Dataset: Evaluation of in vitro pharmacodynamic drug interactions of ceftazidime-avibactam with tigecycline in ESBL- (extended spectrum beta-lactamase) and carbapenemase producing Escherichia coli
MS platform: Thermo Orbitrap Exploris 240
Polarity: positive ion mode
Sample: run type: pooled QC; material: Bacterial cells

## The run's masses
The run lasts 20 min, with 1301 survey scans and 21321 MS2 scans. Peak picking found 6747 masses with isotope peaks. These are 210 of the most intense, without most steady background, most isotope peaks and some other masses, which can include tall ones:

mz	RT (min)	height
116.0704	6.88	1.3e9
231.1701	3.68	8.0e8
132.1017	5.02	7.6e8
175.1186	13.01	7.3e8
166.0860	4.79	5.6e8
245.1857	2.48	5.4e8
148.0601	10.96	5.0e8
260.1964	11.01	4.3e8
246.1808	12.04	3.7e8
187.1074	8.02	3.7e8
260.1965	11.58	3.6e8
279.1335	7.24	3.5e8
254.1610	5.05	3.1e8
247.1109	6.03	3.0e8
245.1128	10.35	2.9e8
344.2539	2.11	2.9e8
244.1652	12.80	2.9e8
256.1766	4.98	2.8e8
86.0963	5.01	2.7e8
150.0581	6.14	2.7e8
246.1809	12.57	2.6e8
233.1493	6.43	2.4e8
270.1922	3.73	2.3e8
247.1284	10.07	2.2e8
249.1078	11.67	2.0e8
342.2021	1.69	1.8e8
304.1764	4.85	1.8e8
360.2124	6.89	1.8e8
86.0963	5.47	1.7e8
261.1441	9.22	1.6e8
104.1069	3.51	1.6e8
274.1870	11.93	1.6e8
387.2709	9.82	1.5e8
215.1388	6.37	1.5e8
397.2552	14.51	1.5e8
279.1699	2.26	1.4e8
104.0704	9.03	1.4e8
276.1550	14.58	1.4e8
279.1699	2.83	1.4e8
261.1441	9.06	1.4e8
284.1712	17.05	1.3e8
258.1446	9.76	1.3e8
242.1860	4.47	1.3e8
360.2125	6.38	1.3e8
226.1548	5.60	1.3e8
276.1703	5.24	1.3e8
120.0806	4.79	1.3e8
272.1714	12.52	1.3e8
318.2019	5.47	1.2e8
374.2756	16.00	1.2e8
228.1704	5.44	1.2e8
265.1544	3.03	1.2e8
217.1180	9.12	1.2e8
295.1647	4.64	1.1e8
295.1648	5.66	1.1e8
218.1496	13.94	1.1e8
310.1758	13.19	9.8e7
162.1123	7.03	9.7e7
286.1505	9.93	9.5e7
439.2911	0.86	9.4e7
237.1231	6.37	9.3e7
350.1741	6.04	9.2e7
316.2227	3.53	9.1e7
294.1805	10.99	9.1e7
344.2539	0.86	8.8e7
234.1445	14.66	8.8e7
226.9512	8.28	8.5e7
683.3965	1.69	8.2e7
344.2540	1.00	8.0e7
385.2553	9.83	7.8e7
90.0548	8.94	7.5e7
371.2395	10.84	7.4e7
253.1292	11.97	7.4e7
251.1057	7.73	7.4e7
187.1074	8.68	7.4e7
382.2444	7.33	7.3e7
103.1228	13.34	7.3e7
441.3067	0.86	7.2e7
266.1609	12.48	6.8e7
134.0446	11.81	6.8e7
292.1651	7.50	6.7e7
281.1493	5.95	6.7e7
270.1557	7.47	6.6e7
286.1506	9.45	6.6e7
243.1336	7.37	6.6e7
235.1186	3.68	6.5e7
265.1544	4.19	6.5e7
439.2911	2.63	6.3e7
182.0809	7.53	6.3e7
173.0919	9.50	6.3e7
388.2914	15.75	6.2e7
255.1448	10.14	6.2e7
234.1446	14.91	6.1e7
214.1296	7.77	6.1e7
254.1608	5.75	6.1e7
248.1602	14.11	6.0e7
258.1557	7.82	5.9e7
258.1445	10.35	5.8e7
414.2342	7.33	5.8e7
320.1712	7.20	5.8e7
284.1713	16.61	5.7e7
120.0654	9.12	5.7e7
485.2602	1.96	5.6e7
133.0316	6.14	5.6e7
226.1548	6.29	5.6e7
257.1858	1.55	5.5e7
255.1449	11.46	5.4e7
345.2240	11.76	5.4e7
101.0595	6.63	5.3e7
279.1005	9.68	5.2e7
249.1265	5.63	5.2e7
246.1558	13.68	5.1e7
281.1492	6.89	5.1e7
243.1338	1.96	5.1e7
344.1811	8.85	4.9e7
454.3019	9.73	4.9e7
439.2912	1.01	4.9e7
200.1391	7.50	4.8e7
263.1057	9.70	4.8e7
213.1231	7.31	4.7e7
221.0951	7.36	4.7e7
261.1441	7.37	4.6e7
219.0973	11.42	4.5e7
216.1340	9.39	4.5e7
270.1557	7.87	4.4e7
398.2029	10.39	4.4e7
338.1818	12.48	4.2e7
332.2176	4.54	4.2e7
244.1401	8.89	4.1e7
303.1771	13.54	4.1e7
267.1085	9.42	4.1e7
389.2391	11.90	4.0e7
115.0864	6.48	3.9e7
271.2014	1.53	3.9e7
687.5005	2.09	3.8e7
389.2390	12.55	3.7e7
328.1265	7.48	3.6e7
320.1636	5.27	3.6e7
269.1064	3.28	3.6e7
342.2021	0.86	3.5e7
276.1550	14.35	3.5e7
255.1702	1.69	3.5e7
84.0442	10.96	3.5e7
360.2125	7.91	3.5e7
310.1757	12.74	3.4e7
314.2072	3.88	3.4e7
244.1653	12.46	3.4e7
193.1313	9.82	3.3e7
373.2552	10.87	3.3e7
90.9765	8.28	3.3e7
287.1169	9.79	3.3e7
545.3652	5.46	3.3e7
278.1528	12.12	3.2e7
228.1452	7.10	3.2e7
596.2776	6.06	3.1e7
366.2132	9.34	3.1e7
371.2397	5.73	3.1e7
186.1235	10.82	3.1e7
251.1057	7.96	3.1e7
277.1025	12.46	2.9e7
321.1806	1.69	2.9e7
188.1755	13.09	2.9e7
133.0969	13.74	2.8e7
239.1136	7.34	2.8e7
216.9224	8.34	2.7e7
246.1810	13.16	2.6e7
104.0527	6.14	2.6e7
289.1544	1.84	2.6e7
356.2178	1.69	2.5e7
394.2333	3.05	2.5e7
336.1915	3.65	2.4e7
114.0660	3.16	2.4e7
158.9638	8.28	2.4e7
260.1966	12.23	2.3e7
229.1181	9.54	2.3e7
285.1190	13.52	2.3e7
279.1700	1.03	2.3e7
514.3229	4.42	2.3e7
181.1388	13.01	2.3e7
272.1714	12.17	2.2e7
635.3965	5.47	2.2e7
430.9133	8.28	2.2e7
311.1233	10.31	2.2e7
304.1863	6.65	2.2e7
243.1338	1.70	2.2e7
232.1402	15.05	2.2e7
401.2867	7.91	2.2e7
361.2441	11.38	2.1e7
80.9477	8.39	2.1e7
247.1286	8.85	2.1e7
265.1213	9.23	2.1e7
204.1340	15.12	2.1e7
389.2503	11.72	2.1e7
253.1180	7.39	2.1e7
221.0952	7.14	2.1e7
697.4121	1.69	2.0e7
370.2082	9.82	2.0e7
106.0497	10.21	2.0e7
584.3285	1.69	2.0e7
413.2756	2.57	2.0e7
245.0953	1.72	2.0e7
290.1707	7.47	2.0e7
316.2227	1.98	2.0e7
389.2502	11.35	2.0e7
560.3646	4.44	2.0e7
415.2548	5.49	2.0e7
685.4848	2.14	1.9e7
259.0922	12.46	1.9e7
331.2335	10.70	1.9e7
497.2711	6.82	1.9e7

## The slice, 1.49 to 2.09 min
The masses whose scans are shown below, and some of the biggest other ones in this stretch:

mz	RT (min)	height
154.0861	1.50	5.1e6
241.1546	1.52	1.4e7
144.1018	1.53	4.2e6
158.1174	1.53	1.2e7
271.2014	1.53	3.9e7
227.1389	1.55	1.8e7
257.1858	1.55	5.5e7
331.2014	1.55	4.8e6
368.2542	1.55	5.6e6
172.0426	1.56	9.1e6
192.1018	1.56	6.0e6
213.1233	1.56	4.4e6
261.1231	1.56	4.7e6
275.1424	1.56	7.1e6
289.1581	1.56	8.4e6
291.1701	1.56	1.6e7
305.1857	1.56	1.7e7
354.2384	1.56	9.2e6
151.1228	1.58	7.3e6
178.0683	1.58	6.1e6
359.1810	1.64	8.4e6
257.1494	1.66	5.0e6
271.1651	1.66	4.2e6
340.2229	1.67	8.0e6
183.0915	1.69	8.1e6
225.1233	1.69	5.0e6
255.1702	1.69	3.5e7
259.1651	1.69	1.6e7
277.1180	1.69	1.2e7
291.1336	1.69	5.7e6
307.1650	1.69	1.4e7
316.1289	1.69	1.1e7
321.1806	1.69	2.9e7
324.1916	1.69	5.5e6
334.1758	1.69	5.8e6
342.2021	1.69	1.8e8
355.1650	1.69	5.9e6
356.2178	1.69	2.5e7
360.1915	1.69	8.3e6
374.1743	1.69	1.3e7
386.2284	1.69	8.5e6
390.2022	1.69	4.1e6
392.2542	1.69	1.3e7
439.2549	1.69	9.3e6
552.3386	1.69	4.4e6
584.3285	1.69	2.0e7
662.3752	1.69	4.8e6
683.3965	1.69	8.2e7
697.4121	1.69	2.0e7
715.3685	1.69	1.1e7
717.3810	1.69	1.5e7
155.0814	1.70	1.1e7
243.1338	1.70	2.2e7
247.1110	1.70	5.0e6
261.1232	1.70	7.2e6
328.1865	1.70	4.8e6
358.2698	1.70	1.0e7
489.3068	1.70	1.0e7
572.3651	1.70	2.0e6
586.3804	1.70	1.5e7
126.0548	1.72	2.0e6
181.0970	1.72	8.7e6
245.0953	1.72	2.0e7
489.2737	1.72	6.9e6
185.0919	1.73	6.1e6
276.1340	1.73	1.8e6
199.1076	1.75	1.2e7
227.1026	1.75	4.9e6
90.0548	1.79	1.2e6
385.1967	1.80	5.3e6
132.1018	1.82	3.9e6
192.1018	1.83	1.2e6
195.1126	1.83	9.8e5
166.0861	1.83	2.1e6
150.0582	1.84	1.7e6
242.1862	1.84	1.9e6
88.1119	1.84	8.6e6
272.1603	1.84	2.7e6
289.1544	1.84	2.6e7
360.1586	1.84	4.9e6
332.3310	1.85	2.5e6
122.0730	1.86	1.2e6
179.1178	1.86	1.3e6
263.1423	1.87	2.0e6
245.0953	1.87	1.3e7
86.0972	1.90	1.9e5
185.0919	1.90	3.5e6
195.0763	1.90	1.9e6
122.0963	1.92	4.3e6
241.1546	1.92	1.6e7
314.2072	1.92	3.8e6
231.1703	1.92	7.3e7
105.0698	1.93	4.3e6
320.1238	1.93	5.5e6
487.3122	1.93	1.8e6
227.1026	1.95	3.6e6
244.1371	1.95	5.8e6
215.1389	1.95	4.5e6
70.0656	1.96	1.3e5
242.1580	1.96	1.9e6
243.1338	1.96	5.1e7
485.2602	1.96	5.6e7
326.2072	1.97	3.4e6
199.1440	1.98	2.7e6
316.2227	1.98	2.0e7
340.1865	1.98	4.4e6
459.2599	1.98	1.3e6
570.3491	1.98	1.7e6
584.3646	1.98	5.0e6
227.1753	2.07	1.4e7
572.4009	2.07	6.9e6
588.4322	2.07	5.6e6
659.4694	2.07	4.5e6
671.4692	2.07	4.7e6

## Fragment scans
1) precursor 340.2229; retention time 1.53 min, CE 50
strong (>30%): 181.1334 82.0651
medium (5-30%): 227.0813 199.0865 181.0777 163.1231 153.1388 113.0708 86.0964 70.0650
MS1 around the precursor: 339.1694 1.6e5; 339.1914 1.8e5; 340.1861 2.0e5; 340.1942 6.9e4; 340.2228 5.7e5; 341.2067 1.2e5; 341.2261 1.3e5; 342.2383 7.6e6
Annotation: Best ion formula, uncertain: C17H30N3O4+. Confidence 0.73. Likely class: Carboxylic acids and derivatives.
Annotated peaks:
- 70.0650 C4H8N+
- 82.0651 C5H8N+
- 86.0964 C5H12N+
- 113.0708 C5H9N2O+
- 153.1388 C9H17N2+
- 163.1231 C10H15N2+
- 181.1334 C10H17N2O+

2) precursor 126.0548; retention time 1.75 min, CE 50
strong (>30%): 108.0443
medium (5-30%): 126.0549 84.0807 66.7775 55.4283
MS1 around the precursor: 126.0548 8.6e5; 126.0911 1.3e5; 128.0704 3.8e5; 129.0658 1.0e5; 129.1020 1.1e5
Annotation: C6H8NO2+; most likely C6H7NO2 as [M+H]+. No structure assigned. A better scan would help confirm this. Confidence 0.84.
Annotated peaks:
- 108.0443 C6H6NO+ (loss of H2O)
- 126.0549 precursor

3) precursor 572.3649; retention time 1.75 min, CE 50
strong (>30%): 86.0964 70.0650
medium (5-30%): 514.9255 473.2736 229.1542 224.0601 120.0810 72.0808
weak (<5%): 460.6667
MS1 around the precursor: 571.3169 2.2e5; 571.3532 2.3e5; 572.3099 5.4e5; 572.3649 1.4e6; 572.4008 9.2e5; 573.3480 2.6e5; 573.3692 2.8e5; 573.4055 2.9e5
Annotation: Low-mass fragments fit 120.0810 C8H10N+, 86.0964 C5H12N+, 72.0808 C4H10N+, 70.0650 C4H8N+. Often a marker: 86.0964 (leucine or isoleucine immonium), 70.0650 (proline immonium); isomers are possible. The spectrum may be mixed.

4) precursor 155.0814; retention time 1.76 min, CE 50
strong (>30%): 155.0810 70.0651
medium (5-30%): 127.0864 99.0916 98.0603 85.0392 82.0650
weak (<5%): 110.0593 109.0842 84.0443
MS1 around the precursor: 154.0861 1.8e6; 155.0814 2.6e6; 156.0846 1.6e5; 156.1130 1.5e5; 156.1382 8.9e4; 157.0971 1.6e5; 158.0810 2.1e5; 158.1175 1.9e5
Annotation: Cyclo-prolylglycine, O=C1NCC(=O)N2CCCC12 or a close isomer (C7H10N2O2, [M+H]+). Confidence 0.92. Likely class: Carboxylic acids and derivatives.
Annotated peaks:
- 70.0651 C4H8N+ (loss of C3H3NO2)
- 82.0650 C5H8N+ (loss of C2H3NO2)
- 85.0392 C3H5N2O+ (loss of C4H6O)
- 98.0603 C5H8NO+ (loss of C2H3NO)
- 99.0916 C5H11N2+ (loss of C2O2)
- 110.0593 C6H8NO+ (loss of CH3NO)
- 127.0864 C6H11N2O+ (loss of CO)
- 155.0810 precursor

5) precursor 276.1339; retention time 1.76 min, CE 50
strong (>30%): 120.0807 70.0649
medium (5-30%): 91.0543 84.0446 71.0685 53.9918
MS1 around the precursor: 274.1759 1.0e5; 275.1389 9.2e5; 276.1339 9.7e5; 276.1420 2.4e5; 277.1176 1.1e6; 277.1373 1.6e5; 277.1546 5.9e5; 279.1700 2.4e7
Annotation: Best ion formula, uncertain: C14H18N3O3+. Confidence 0.86. Likely class: Carboxylic acids and derivatives.
Annotated peaks:
- 70.0649 C4H8N+
- 84.0446 C4H6NO+
- 91.0543 C7H7+
- 120.0807 C8H10N+

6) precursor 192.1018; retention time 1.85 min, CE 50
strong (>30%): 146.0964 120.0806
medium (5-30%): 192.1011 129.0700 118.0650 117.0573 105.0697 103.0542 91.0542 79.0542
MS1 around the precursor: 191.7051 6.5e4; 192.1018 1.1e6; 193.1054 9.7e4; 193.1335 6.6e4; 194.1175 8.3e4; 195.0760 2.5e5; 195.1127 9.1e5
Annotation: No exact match. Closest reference: 2-Hydroxy-N-phenylpropanamide, CC(O)C(=O)Nc1ccccc1 ([M+H]+ 166.0863), shifted by +26.0157 (+C2H2). Likely C11H13NO2, observed as [M+H]+. Likely change: C2H2 more (two carbons and a double bond). The formula is firmer than the structure.
Annotated peaks:
- 79.0542 C6H7+
- 91.0542 C7H7+
- 103.0542 C8H7+ (loss of C3H7NO2)
- 105.0697 C8H9+ (loss of C3H5NO2)
- 118.0650 C8H8N+ (loss of C3H6O2)
- 120.0806 C8H10N+ (loss of C3H4O2)
- 129.0700 C10H9+ (loss of CH5NO2)
- 146.0964 C10H12N+ (loss of CH2O2)
- 192.1011 precursor

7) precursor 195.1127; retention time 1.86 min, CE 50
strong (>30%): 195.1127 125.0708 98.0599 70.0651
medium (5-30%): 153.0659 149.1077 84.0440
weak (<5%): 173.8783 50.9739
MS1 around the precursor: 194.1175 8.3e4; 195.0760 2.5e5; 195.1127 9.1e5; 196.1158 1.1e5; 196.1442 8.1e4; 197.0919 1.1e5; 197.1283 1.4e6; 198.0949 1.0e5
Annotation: Composition C10H15N2O2+; not identified further. Confidence 1.00. Likely class: Carboxylic acids and derivatives.
Annotated peaks:
- 70.0651 C4H8N+
- 84.0440 C4H6NO+
- 98.0599 C5H8NO+ (loss of C5H7NO)
- 125.0708 C6H9N2O+ (loss of C4H6O)
- 149.1077 C9H13N2+ (loss of CH2O2)
- 153.0659 C7H9N2O2+ (loss of C3H6)
- 195.1127 precursor

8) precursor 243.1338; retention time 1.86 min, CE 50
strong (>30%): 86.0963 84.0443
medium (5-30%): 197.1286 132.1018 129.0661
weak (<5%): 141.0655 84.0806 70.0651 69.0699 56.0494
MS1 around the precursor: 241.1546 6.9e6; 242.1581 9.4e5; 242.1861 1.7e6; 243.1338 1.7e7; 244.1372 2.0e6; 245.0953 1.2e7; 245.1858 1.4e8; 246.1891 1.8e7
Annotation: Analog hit: Pyroglutamylvaline | CC(C)C(NC(=O)C1CCC(=O)N1)C(=O)O | [M+H]+ | delta +14.0157 | +CH2. Formula C11H18N2O4, [M+H]+. Probably one more CH2 (methylated form or homolog); the site is not known. The link is tentative.
Annotated peaks:
- 56.0494 C3H6N+
- 69.0699 C5H9+
- 70.0651 C4H8N+
- 84.0443 C4H6NO+
- 84.0806 C5H10N+
- 86.0963 C5H12N+
- 129.0661 C5H9N2O2+
- 132.1018 C6H14NO2+
- 197.1286 C10H17N2O2+ (loss of CH2O2)

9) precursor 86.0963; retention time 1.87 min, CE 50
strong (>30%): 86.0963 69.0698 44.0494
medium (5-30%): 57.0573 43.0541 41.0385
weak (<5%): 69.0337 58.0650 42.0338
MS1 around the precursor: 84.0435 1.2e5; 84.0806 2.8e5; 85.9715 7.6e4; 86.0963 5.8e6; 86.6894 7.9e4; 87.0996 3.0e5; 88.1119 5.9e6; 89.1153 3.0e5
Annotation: Composition C5H12N+; not identified further. Possibly formed in the source. Confidence 1.00.
Annotated peaks:
- 41.0385 C3H5+ (loss of C2H7N)
- 42.0338 C2H4N+ (loss of C3H8)
- 43.0541 C3H7+ (loss of C2H5N)
- 44.0494 C2H6N+ (loss of C3H6)
- 58.0650 C3H8N+ (loss of C2H4)
- 69.0698 C5H9+ (loss of NH3)
- 86.0963 precursor

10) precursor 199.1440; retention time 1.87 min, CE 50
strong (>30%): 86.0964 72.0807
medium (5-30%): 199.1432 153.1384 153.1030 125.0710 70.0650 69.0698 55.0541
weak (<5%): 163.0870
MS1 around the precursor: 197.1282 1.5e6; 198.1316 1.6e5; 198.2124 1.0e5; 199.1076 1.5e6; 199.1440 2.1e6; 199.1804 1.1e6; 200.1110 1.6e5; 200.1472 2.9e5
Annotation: Composition C10H19N2O2+; not identified further. Confidence 1.00.
Annotated peaks:
- 55.0541 C4H7+
- 69.0698 C5H9+
- 70.0650 C4H8N+
- 72.0807 C4H10N+
- 86.0964 C5H12N+
- 125.0710 C6H9N2O+ (loss of C4H10O)
- 153.1030 C8H13N2O+ (loss of C2H6O)
- 153.1384 C9H17N2+ (loss of CH2O2)
- 199.1432 precursor
Chance of each structure for C10H18N2O2 [M+H]+:
- 22% 3,6-Diisopropylpiperazine-2,5-dione, CC(C)C1NC(=O)C(C(C)C)NC1=O
- 14% 3-propan-2-yl-6-propylpiperazine-2,5-dione, CCCC1NC(=O)C(C(C)C)NC1=O
- 64% not listed

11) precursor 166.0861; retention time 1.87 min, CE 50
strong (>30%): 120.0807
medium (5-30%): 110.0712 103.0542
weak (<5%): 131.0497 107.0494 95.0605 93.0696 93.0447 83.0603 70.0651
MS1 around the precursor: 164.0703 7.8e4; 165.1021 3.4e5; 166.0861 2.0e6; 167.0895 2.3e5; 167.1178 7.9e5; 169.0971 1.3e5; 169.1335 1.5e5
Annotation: Composition C9H12NO2+; not identified further. Confidence 1.00. Likely class: Carboxylic acids and derivatives. Possibly formed in the source.
Annotated peaks:
- 103.0542 C8H7+ (loss of CH5NO2)
- 120.0807 C8H10N+ (loss of CH2O2)

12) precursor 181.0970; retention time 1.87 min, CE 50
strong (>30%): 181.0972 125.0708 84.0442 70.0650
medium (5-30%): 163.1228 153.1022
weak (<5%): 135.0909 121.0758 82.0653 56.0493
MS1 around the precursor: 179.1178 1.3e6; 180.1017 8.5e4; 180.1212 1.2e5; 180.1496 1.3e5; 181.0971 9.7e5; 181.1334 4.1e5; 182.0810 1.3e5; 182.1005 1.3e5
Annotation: Composition C9H13N2O2+; not identified further. Possibly formed in the source. Confidence 0.99.
Annotated peaks:
- 70.0650 C4H8N+
- 84.0442 C4H6NO+ (loss of C5H7NO)
- 125.0708 C6H9N2O+ (loss of C3H4O)
- 153.1022 C8H13N2O+ (loss of CO)
- 181.0972 precursor

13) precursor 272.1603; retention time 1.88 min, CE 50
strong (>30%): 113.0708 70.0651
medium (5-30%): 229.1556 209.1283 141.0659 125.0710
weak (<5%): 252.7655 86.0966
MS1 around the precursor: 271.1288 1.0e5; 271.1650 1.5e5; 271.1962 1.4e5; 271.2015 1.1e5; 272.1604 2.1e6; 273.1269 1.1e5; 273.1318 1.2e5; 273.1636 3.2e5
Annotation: C12H22N3O4+; most likely C12H21N3O4 as [M+H]+. No structure assigned. Confidence 1.00. Likely class: Carboxylic acids and derivatives.
Annotated peaks:
- 70.0651 C4H8N+
- 113.0708 C5H9N2O+
- 125.0710 C6H9N2O+
- 141.0659 C6H9N2O2+
- 209.1283 C11H17N2O2+ (loss of CH5NO2)
Chance of each structure for C12H21N3O4 [M+H]+:
- 14% CCC(C)C(NC(=O)C1CCCN1C(N)=O)C(=O)O (in silico)
- 3% CC(C)CC(NC(=O)C1CCCN1C(N)=O)C(=O)O (in silico)
- 83% not listed

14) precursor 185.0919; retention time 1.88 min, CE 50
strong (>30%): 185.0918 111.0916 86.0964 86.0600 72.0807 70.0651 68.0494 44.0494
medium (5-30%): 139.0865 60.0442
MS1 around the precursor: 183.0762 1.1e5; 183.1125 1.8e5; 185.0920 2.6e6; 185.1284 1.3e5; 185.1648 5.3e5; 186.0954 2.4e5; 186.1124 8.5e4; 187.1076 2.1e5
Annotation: Composition C8H13N2O3+; not identified further. Confidence 1.00.
Annotated peaks:
- 44.0494 C2H6N+
- 60.0442 C2H6NO+
- 68.0494 C4H6N+
- 70.0651 C4H8N+
- 72.0807 C4H10N+
- 86.0600 C4H8NO+ (loss of C4H5NO2)
- 86.0964 C5H12N+ (loss of C3HNO3)
- 111.0916 C6H11N2+ (loss of C2H2O3)
- 139.0865 C7H11N2O+ (loss of CH2O2)
- 185.0918 precursor
Chance of each structure for C8H12N2O3 [M+H]+:
- 8% 3-[3-(hydroxymethyl)pyrazin-2-yl]propane-1,2-diol, OCc1nccnc1CC(O)CO
- 4% 4-pyrazin-2-ylbutane-1,2,3-triol, OCC(O)C(O)Cc1cnccn1
- 88% not listed

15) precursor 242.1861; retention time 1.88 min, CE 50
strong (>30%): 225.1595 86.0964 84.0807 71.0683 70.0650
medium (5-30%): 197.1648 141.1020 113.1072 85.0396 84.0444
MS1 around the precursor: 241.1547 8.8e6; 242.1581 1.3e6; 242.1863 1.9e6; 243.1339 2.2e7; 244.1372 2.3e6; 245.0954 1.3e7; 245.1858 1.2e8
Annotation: Composition C12H24N3O2+; not identified further. Confidence 0.98.
Annotated peaks:
- 70.0650 C4H8N+
- 84.0444 C4H6NO+
- 84.0807 C5H10N+
- 85.0396 C3H5N2O+
- 86.0964 C5H12N+
- 113.1072 C6H13N2+
- 141.1020 C7H13N2O+
- 197.1648 C11H21N2O+ (loss of CH3NO)
- 225.1595 C12H21N2O2+ (loss of NH3)
Chance of each structure for C12H23N3O2 [M+H]+:
- 34% 3-(4-aminobutyl)-6-(2-methylpropyl)piperazine-2,5-dione, CC(C)CC1NC(=O)C(CCCCN)NC1=O
- 12% 3-(4-aminobutyl)-6-[(2S)-butan-2-yl]piperazine-2,5-dione, CCC(C)C1NC(=O)C(CCCCN)NC1=O (in silico)
- 54% not listed

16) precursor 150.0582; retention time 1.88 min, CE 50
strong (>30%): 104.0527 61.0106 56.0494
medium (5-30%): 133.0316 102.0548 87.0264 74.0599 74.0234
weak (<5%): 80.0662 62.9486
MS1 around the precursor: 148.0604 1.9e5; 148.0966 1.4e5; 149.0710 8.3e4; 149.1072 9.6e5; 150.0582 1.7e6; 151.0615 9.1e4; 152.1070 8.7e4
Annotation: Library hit: Methionine; C5H11NO2S; [M+H]+; C(=O)(O)C(N)CCSC.
Annotated peaks:
- 56.0494 C3H6N+ (loss of C2H6O2S)
- 61.0106 C2H5S+ (loss of C3H7NO2)
- 74.0234 C2H4NO2+ (loss of C3H8S)
- 74.0599 C3H8NO+ (loss of C2H4OS)
- 87.0264 C4H7S+ (loss of CH5NO2)
- 102.0548 C4H8NO2+ (loss of CH4S)
- 104.0527 C4H10NS+ (loss of CH2O2)
- 133.0316 C5H9O2S+ (loss of NH3)

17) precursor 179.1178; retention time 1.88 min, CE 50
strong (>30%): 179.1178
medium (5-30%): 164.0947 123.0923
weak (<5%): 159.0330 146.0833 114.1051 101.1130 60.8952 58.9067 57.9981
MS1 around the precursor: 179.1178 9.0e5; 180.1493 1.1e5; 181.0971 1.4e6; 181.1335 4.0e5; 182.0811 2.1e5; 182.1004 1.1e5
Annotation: Composition C10H15N2O+; not identified further. A better scan would help confirm this.

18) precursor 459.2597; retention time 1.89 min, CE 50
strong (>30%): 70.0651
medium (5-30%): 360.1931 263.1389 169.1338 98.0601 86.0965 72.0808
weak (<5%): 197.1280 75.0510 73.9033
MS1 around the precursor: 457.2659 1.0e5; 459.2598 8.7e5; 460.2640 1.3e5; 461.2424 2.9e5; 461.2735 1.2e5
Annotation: C24H35N4O5+; most likely C24H34N4O5 as [M+H]+. No structure assigned. Confidence 1.00. Likely class: Polypeptides.
Annotated peaks:
- 70.0651 C4H8N+
- 72.0808 C4H10N+
- 86.0965 C5H12N+
- 98.0601 C5H8NO+
- 169.1338 C9H17N2O+
- 263.1389 C14H19N2O3+
Chance of each structure for C24H34N4O5 [M+H]+:
- 22% CC(C)C(N)C(=O)N1CCCC1C(=O)N1CCCC1C(=O)NC(Cc1ccccc1)C(=O)O (in silico)
- 78% not listed

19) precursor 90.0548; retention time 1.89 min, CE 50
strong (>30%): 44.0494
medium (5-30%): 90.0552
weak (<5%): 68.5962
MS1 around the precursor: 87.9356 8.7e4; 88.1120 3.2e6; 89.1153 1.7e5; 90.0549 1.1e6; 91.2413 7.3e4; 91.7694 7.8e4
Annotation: C3H8NO2+; most likely C3H7NO2 as [M+H]+. No structure assigned. A better scan would help confirm this. Confidence 0.78.
Annotated peaks:
- 44.0494 C2H6N+ (loss of CH2O2)
- 90.0552 precursor
Chance of each structure for C3H7NO2 [M+H]+:
- 31% Alanine, CC(N)C(=O)O
- 69% not listed

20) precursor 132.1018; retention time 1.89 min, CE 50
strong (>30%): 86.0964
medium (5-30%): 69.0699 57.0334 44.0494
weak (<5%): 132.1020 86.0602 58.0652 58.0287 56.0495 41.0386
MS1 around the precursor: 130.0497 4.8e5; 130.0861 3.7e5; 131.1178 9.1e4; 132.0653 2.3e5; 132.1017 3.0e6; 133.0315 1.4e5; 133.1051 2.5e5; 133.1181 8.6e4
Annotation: Composition C6H14NO2+; not identified further. Confidence 1.00. Likely class: Carboxylic acids and derivatives.
Annotated peaks:
- 44.0494 C2H6N+ (loss of C4H8O2)
- 57.0334 C3H5O+ (loss of C3H9NO)
- 69.0699 C5H9+ (loss of CH5NO2)
- 86.0964 C5H12N+ (loss of CH2O2)
- 132.1020 precursor

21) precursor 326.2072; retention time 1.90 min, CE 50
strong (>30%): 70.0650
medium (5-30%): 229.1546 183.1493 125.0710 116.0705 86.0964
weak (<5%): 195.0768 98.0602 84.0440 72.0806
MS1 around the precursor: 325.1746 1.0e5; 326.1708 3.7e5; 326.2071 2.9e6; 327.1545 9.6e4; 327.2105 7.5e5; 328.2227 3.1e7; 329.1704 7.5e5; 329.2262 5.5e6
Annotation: C16H28N3O4+; most likely C16H27N3O4 as [M+H]+. No structure assigned. Confidence 0.99.
Annotated peaks:
- 70.0650 C4H8N+
- 86.0964 C5H12N+
- 116.0705 C5H10NO2+
- 125.0710 C6H9N2O+
- 183.1493 C10H19N2O+
- 229.1546 C11H21N2O3+ (loss of C5H7NO)
Chance of each structure for C16H27N3O4 [M+H]+:
- 16% Pro-Ile-Pro, CCC(C)C(NC(=O)C1CCCN1)C(=O)N1CCCC1C(=O)O
- 8% Ile-Pro-Pro, CCC(C)C(N)C(=O)N1CCCC1C(=O)N1CCCC1C(=O)O
- 7% Pro-Leu-Pro, CC(C)CC(NC(=O)C1CCCN1)C(=O)N1CCCC1C(=O)O
- 69% not listed

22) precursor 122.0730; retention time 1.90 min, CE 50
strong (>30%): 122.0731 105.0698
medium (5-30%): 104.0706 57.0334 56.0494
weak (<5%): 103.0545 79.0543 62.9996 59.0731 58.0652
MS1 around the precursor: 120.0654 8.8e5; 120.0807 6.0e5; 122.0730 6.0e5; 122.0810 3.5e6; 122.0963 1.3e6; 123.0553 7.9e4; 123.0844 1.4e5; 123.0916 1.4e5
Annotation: Best ion formula, uncertain: C5H13ClN+. The call may need more than this one scan. Much of the strong signal is not assigned to this ion. The spectrum may be mixed.

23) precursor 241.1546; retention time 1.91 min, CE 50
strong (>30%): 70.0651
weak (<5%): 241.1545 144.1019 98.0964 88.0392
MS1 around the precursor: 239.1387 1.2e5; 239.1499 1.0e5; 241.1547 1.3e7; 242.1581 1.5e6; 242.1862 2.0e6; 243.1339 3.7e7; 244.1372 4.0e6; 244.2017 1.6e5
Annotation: C12H21N2O3+; most likely C12H20N2O3 as [M+H]+. No structure assigned. Confidence 0.74. Likely class: Carboxylic acids and derivatives.
Annotated peaks:
- 70.0651 C4H8N+
- 241.1545 precursor
Chance of each structure for C12H20N2O3 [M+H]+:
- 41% O=C(NC1(C(=O)O)CCCCC1)C1CCCN1
- 59% not listed

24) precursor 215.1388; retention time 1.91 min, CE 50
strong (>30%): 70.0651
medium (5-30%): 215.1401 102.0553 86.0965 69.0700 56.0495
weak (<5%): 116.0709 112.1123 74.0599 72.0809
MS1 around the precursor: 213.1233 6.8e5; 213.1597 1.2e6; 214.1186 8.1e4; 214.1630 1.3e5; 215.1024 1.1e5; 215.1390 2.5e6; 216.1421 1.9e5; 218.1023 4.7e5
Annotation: [M+H]+ of C10H18N2O3. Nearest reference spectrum H-Pro-Val-OH, CC(C)C(NC(=O)C1CCCN1)C(=O)O; the fit is partial, so an isomer is as likely.
Annotated peaks:
- 69.0700 C5H9+
- 70.0651 C4H8N+
- 72.0809 C4H10N+
- 74.0599 C3H8NO+
- 86.0965 C5H12N+
- 116.0709 C5H10NO2+ (loss of C5H9NO)
- 215.1401 precursor

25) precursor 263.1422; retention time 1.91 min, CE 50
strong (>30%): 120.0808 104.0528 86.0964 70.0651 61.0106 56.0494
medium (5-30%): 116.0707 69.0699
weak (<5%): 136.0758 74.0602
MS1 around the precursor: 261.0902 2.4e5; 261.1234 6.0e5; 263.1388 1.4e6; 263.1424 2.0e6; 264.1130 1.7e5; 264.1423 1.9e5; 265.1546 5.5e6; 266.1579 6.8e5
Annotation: Composition C11H23N2O3S+; not identified further. Confidence 1.00. Likely class: Carboxylic acids and derivatives.
Annotated peaks:
- 56.0494 C3H6N+
- 61.0106 C2H5S+
- 69.0699 C5H9+
- 70.0651 C4H8N+
- 86.0964 C5H12N+
- 104.0528 C4H10NS+
- 116.0707 C5H10NO2+
- 120.0808 C8H10N+

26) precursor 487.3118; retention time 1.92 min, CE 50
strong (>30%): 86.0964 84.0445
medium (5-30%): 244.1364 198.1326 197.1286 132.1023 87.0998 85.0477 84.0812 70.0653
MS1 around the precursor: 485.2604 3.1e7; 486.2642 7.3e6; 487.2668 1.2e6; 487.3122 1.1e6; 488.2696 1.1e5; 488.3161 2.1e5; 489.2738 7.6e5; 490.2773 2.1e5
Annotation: C23H43N4O7+; most likely C23H42N4O7 as [M+H]+. No structure assigned. Confidence 0.84. The spectrum may be mixed.
Annotated peaks:
- 70.0653 C4H8N+
- 84.0445 C4H6NO+
- 84.0812 C5H10N+
- 86.0964 C5H12N+
- 132.1023 C6H14NO2+
- 197.1286 C10H17N2O2+

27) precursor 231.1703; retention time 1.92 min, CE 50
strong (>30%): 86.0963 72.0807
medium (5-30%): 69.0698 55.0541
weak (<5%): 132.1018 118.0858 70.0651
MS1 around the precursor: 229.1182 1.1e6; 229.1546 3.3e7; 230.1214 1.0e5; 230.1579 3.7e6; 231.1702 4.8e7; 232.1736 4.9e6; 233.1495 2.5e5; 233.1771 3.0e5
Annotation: Formula C11H22N2O3, ion [M+H]+. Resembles ValylIsoleucine (CCC(C)C(NC(=O)C(N)C(C)C)C(=O)O) but not peak for peak; possibly an isomer. Ambiguous: Leucylvaline (CC(C)CC(N)C(=O)NC(C(=O)O)C(C)C) fits too. Belongs to Organic acids and derivatives / Carboxylic acids and derivatives.
Annotated peaks:
- 55.0541 C4H7+
- 70.0651 C4H8N+
- 72.0807 C4H10N+
- 86.0963 C5H12N+
- 132.1018 C6H14NO2+ (loss of C5H9NO)

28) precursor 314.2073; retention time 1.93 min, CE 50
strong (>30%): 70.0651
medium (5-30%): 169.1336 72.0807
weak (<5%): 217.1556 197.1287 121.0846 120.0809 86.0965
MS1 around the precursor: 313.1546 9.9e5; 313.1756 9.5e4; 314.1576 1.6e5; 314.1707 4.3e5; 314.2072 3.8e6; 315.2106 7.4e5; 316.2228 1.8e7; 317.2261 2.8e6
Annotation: [M+H]+ of C15H27N3O4; a weak lead is Pro-Val-Val, CC(C)C(NC(=O)C(NC(=O)C1CCCN1)C(C)C)C(=O)O or something close to it. Confidence 0.67.
Annotated peaks:
- 70.0651 C4H8N+
- 72.0807 C4H10N+
- 169.1336 C9H17N2O+

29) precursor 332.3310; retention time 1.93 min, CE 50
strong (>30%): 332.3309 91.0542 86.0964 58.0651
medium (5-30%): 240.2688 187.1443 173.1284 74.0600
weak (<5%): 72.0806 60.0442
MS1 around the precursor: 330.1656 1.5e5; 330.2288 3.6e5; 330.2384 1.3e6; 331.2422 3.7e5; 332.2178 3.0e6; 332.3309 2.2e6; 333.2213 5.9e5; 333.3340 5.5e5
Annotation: C23H42N+; most likely C23H42N as [M]+. No structure assigned. Confidence 0.95. Likely class: Benzene and substituted derivatives.
Annotated peaks:
- 58.0651 C3H8N+
- 72.0806 C4H10N+
- 86.0964 C5H12N+
- 91.0542 C7H7+
- 240.2688 C16H34N+ (loss of C7H8)
- 332.3309 precursor
Chance of each structure for C23H42N [M]+:
- 23% benzyl-dodecyl-diethylazanium, CCCCCCCCCCCC[N+](CC)(CC)Cc1ccccc1
- 7% Benzyl-dimethyl-tetradecylammonium, CCCCCCCCCCCCCC[N+](C)(C)Cc1ccccc1
- 70% not listed

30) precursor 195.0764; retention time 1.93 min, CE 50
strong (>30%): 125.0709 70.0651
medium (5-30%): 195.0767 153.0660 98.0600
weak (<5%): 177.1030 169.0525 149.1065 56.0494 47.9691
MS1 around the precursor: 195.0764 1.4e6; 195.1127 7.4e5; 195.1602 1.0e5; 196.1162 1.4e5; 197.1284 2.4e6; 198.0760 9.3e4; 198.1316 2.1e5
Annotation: [M+H-H2O]+ of C9H12N2O4; a weak lead is O=C(O)CC1NC(=O)C2CCCN2C1=O or something close to it. Confidence 0.61.
Annotated peaks:
- 70.0651 C4H8N+
- 98.0600 C5H8NO+ (loss of C4H3NO2)
- 125.0709 C6H9N2O+ (loss of C3H2O2)
- 153.0660 C7H9N2O2+ (loss of C2H2O)
- 195.0767 precursor

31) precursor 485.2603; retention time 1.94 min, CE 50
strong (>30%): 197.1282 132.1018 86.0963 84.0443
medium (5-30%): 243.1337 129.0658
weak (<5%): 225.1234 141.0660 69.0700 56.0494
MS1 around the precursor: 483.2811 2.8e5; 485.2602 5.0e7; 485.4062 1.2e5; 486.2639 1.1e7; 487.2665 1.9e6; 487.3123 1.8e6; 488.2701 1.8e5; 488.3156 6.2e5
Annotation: Appears at about the same time as scan 8, and the two masses fit one molecule, C11H18N2O4, as [M+H]+ there and [2M+H]+ here. The ion is then C22H37N4O8+.
Annotated peaks:
- 84.0443 C4H6NO+
- 86.0963 C5H12N+
- 129.0658 C5H9N2O2+
- 132.1018 C6H14NO2+
- 197.1282 C10H17N2O2+
- 243.1337 C11H19N2O4+

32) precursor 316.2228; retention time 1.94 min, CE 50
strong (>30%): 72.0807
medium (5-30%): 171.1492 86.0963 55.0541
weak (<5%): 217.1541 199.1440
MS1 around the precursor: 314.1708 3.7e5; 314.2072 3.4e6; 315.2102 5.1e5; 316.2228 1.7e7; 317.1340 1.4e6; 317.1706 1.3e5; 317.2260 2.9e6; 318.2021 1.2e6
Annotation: Likely CC(C)C(N)C(=O)NC(C(=O)NC(C(=O)O)C(C)C)C(C)C or a close isomer (C15H29N3O4, [M+H]+). Confidence 0.77. Likely class: Polypeptides.
Annotated peaks:
- 55.0541 C4H7+
- 72.0807 C4H10N+
- 86.0963 C5H12N+
- 171.1492 C9H19N2O+

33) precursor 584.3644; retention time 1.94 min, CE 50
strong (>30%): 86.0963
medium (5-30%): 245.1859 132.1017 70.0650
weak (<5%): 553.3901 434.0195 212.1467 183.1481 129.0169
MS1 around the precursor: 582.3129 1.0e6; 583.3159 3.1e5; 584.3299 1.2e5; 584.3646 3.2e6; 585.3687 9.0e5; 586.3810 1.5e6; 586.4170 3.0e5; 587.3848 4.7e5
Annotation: Best ion formula, uncertain: C28H50N5O8+. Confidence 0.59.
Annotated peaks:
- 70.0650 C4H8N+
- 86.0963 C5H12N+
- 132.1017 C6H14NO2+
- 245.1859 C12H25N2O3+

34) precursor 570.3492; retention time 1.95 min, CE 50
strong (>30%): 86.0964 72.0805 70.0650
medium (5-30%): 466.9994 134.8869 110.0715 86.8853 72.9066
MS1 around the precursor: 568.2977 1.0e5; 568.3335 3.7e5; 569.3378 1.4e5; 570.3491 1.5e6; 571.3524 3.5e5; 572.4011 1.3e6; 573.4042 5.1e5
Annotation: Best ion formula, uncertain: C27H48N5O8+. Confidence 0.54.
Annotated peaks:
- 70.0650 C4H8N+
- 72.0805 C4H10N+
- 86.0964 C5H12N+
- 110.0715 C5H8N3+

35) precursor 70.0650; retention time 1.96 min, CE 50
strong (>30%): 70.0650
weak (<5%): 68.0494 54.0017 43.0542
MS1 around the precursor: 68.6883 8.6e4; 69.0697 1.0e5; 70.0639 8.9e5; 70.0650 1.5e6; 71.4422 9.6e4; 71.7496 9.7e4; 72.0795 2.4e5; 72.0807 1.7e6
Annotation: Elutes with scan 18, whose fragments include this mass, so it may be a piece formed before the scan. Without that clue: Composition C4H8N+; not identified further. Possibly formed in the source.

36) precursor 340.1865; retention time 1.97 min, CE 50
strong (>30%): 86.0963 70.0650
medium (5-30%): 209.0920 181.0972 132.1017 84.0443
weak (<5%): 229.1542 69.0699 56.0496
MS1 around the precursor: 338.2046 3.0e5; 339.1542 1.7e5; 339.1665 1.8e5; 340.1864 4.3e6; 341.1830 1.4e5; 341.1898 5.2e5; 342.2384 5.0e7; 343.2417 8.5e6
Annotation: [M+H]+ of C16H25N3O5; a weak lead is CCC(C)C(NC(=O)C1CCC(=O)N1)C(=O)N1CCCC1C(=O)O or something close to it. Confidence 0.51.
Annotated peaks:
- 70.0650 C4H8N+
- 84.0443 C4H6NO+
- 86.0963 C5H12N+
- 132.1017 C6H14NO2+
- 181.0972 C9H13N2O2+
- 209.0920 C10H13N2O3+
Chance of each structure for C16H25N3O5 [M+H]+:
- 6% CCC(C)C(NC(=O)C1CCC(=O)N1)C(=O)N1CCCC1C(=O)O
- 3% CC(C)CC(NC(=O)C1CCCN1C(=O)C1CCC(=O)N1)C(=O)O (in silico)
- 3% CCC(C)C(NC(=O)C1CCCN1C(=O)C1CCC(=O)N1)C(=O)O (in silico)
- 88% not listed

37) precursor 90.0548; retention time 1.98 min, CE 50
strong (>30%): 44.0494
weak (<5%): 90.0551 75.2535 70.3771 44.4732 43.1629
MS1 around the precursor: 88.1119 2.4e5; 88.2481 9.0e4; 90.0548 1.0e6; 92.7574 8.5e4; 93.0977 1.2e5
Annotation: C3H8NO2+; most likely C3H7NO2 as [M+H]+. No structure assigned. A better scan would help confirm this. Confidence 0.78.
Annotated peaks:
- 44.0494 C2H6N+ (loss of CH2O2)
- 90.0551 precursor
Chance of each structure for C3H7NO2 [M+H]+:
- 31% Alanine, CC(N)C(=O)O
- 3% Sarcosine, CNCC(=O)O
- 3% beta-Alanine, NCCC(=O)O
- 63% not listed

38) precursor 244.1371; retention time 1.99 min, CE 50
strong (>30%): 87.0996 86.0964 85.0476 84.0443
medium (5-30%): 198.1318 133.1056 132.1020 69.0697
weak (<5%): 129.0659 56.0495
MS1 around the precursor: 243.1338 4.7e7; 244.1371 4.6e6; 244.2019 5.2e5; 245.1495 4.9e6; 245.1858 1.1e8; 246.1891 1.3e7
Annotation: Composition C11H19N2O4+; not identified further. What was isolated is the M+1 isotope of that ion. Confidence 0.92.

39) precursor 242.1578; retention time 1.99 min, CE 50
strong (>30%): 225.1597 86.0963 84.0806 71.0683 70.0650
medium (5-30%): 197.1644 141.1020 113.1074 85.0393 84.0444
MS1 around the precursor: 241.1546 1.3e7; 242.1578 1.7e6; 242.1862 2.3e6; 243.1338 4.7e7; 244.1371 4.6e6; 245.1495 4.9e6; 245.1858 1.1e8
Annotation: Composition C12H21N2O3+; not identified further. Confidence 0.98. Likely class: Carboxylic acids and derivatives. What was isolated is the M+1 isotope of that ion. The spectrum may be mixed.

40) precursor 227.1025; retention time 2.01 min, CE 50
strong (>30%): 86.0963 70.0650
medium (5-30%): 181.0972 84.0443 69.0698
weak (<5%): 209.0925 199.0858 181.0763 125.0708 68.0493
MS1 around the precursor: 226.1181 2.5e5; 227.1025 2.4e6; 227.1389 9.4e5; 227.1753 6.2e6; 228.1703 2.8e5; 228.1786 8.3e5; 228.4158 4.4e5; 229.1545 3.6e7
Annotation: C10H15N2O4+; most likely C10H14N2O4 as [M+H]+. No structure assigned. Confidence 0.78. Likely class: Carboxylic acids and derivatives. The spectrum may be mixed.
Annotated peaks:
- 69.0698 C5H9+
- 70.0650 C4H8N+
- 84.0443 C4H6NO+
- 86.0963 C5H12N+
- 181.0972 C9H13N2O2+ (loss of CH2O2)
Chance of each structure for C10H14N2O4 [M+H]+:
- 24% Cyclo(Pro-Glu), O=C(O)CCC1NC(=O)C2CCCN2C1=O
- 3% Pelopurin B, O=C1N2CCCC2(O)C(=O)N2CCCC12O
- 73% not listed

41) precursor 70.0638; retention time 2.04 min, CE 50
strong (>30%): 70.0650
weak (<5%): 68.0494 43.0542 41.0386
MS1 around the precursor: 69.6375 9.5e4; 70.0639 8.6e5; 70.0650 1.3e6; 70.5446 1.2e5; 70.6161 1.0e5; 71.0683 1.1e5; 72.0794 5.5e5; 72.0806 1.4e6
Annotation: Elutes with scan 36, which has this ion among its fragments, so it may be a piece broken off in the ion source. From this scan alone: Best ion formula, uncertain: C4H8N+. Confidence 0.88.
Annotated peaks:
- 41.0386 C3H5+ (loss of CH3N)
- 43.0542 C3H7+ (loss of HCN)
- 70.0650 precursor

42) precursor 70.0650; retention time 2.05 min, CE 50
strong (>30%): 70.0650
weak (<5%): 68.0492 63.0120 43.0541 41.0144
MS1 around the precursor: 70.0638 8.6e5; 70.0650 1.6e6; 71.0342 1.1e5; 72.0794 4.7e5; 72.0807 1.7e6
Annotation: Comes out with scan 36, which has this ion among its fragments, so it may be a piece broken off in the ion source. Without that clue: Composition C4H8N+; not identified further.

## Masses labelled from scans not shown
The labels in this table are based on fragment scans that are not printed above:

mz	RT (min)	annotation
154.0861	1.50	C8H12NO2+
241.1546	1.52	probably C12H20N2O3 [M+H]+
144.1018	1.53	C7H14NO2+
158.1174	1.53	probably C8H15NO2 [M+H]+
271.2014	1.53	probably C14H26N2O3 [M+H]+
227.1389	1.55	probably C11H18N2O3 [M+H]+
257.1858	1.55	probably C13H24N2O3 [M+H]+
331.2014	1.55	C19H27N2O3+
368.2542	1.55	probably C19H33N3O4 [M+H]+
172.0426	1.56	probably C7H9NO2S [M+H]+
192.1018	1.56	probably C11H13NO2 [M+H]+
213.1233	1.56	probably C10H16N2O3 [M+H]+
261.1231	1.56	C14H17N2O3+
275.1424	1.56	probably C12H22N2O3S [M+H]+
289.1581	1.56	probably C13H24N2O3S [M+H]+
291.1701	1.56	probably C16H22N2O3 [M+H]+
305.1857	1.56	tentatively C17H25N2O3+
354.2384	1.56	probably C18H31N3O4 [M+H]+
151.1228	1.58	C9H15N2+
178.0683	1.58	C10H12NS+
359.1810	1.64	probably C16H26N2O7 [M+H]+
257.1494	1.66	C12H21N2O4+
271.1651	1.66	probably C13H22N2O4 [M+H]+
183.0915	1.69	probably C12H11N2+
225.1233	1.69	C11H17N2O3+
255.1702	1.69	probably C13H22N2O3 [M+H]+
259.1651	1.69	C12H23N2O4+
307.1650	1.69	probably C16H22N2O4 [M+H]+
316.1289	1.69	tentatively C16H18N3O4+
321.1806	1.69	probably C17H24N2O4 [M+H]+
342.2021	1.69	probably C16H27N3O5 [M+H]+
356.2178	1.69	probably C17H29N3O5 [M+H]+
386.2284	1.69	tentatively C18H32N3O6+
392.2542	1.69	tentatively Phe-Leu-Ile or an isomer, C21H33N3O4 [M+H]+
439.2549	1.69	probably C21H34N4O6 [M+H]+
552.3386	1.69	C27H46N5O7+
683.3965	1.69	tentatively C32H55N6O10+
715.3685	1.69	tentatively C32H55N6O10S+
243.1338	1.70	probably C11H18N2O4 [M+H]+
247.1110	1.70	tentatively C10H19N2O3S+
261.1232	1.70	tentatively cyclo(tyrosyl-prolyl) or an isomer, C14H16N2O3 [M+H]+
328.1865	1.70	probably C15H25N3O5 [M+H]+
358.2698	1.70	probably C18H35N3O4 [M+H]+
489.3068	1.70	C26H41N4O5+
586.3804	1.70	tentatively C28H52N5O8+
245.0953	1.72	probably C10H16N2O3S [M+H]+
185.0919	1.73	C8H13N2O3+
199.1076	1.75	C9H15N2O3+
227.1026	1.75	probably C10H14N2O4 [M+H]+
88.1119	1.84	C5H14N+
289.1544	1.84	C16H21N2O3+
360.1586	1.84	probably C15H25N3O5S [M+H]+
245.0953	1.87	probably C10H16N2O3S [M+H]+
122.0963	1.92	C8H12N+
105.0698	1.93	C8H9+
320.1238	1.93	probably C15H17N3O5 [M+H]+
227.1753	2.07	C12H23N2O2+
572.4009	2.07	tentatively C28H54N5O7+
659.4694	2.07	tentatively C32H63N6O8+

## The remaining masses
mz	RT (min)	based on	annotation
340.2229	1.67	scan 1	tentatively C17H30N3O4+
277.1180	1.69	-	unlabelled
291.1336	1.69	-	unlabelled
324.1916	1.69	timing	probably [M+H-H2O]+ of the molecule that gives 342.2021 (C16H27N3O5)
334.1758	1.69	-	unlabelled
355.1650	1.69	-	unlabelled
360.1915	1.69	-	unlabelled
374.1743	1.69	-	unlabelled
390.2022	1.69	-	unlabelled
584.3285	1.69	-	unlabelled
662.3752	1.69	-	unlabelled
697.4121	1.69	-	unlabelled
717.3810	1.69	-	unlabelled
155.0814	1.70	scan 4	Cyclo-prolylglycine or an isomer, C7H10N2O2 [M+H]+
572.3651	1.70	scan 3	unlabelled
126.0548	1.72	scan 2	probably C6H7NO2 [M+H]+
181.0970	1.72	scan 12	C9H13N2O2+
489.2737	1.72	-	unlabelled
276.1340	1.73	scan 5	tentatively C14H18N3O3+
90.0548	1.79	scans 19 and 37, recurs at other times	probably C3H7NO2 [M+H]+ (perhaps background, or a peak's tail)
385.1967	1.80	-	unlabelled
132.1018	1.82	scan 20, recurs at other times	C6H14NO2+ (perhaps background, or a peak's tail)
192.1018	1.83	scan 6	probably C11H13NO2 [M+H]+
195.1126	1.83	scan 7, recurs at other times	C10H15N2O2+ (perhaps background, or a peak's tail)
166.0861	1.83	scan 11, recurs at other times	C9H12NO2+ (perhaps background, or a peak's tail)
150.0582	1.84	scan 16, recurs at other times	putatively Methionine, C5H11NO2S [M+H]+ (perhaps background, or a peak's tail)
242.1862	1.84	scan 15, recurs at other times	C12H24N3O2+ (perhaps background, or a peak's tail)
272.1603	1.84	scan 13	probably C12H21N3O4 [M+H]+
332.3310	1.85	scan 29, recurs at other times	probably C23H42N [M]+ (perhaps background, or a peak's tail)
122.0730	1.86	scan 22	tentatively C5H13ClN+ (the spectrum may be mixed)
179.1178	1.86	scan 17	probably C10H15N2O+
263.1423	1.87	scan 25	C11H23N2O3S+
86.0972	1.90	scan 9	C5H12N+
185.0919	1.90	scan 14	C8H13N2O3+
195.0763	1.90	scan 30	tentatively O=C(O)CC1NC(=O)C2CCCN2C1=O or an isomer, C9H12N2O4 [M+H-H2O]+
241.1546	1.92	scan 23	probably C12H20N2O3 [M+H]+
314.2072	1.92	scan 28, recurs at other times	tentatively Pro-Val-Val or an isomer, C15H27N3O4 [M+H]+ (perhaps background, or a peak's tail)
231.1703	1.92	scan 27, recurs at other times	tentatively ValylIsoleucine or an isomer, C11H22N2O3 [M+H]+ (perhaps background, or a peak's tail)
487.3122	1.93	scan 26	probably C23H42N4O7 [M+H]+ (the spectrum may be mixed)
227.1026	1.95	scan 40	probably C10H14N2O4 [M+H]+ (the spectrum may be mixed)
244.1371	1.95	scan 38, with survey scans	probably an isotope peak of 243.1338
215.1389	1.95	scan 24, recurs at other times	tentatively H-Pro-Val-OH or an isomer, C10H18N2O3 [M+H]+ (perhaps background, or a peak's tail)
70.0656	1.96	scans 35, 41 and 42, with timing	C4H8N+, probably an in-source fragment of the molecule that gives 340.1865 (tentatively CCC(C)C(NC(=O)C1CCC(=O)N1)C(=O)N1CCCC1C(=O)O or an isomer)
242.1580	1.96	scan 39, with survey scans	probably an isotope peak of 241.1546
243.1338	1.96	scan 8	probably C11H18N2O4 [M+H]+
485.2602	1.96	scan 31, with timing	probably [2M+H]+ of the molecule that gives 243.1338 (C11H18N2O4)
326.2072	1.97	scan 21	probably C16H27N3O4 [M+H]+
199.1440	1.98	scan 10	C10H19N2O2+
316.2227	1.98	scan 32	likely CC(C)C(N)C(=O)NC(C(=O)NC(C(=O)O)C(C)C)C(C)C or an isomer, C15H29N3O4 [M+H]+
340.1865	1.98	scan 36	tentatively CCC(C)C(NC(=O)C1CCC(=O)N1)C(=O)N1CCCC1C(=O)O or an isomer, C16H25N3O5 [M+H]+
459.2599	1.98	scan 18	probably C24H34N4O5 [M+H]+
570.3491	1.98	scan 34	tentatively C27H48N5O8+
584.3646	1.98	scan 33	tentatively C28H50N5O8+
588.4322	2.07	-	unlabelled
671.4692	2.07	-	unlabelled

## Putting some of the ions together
- At 1.69 min, 2 masses probably come from one molecule, C16H27N3O5: 342.2021 [M+H]+ and 324.1916 [M+H-H2O]+.
- At 1.96 min, 2 masses probably come from one molecule, C11H18N2O4: 243.1338 [M+H]+ and 485.2602 [2M+H]+.
- At 1.98 min, 2 masses probably come from one molecule, tentatively CCC(C)C(NC(=O)C1CCC(=O)N1)C(=O)N1CCCC1C(=O)O or an isomer (C16H25N3O5): 340.1865 [M+H]+ and 70.0656 fragment.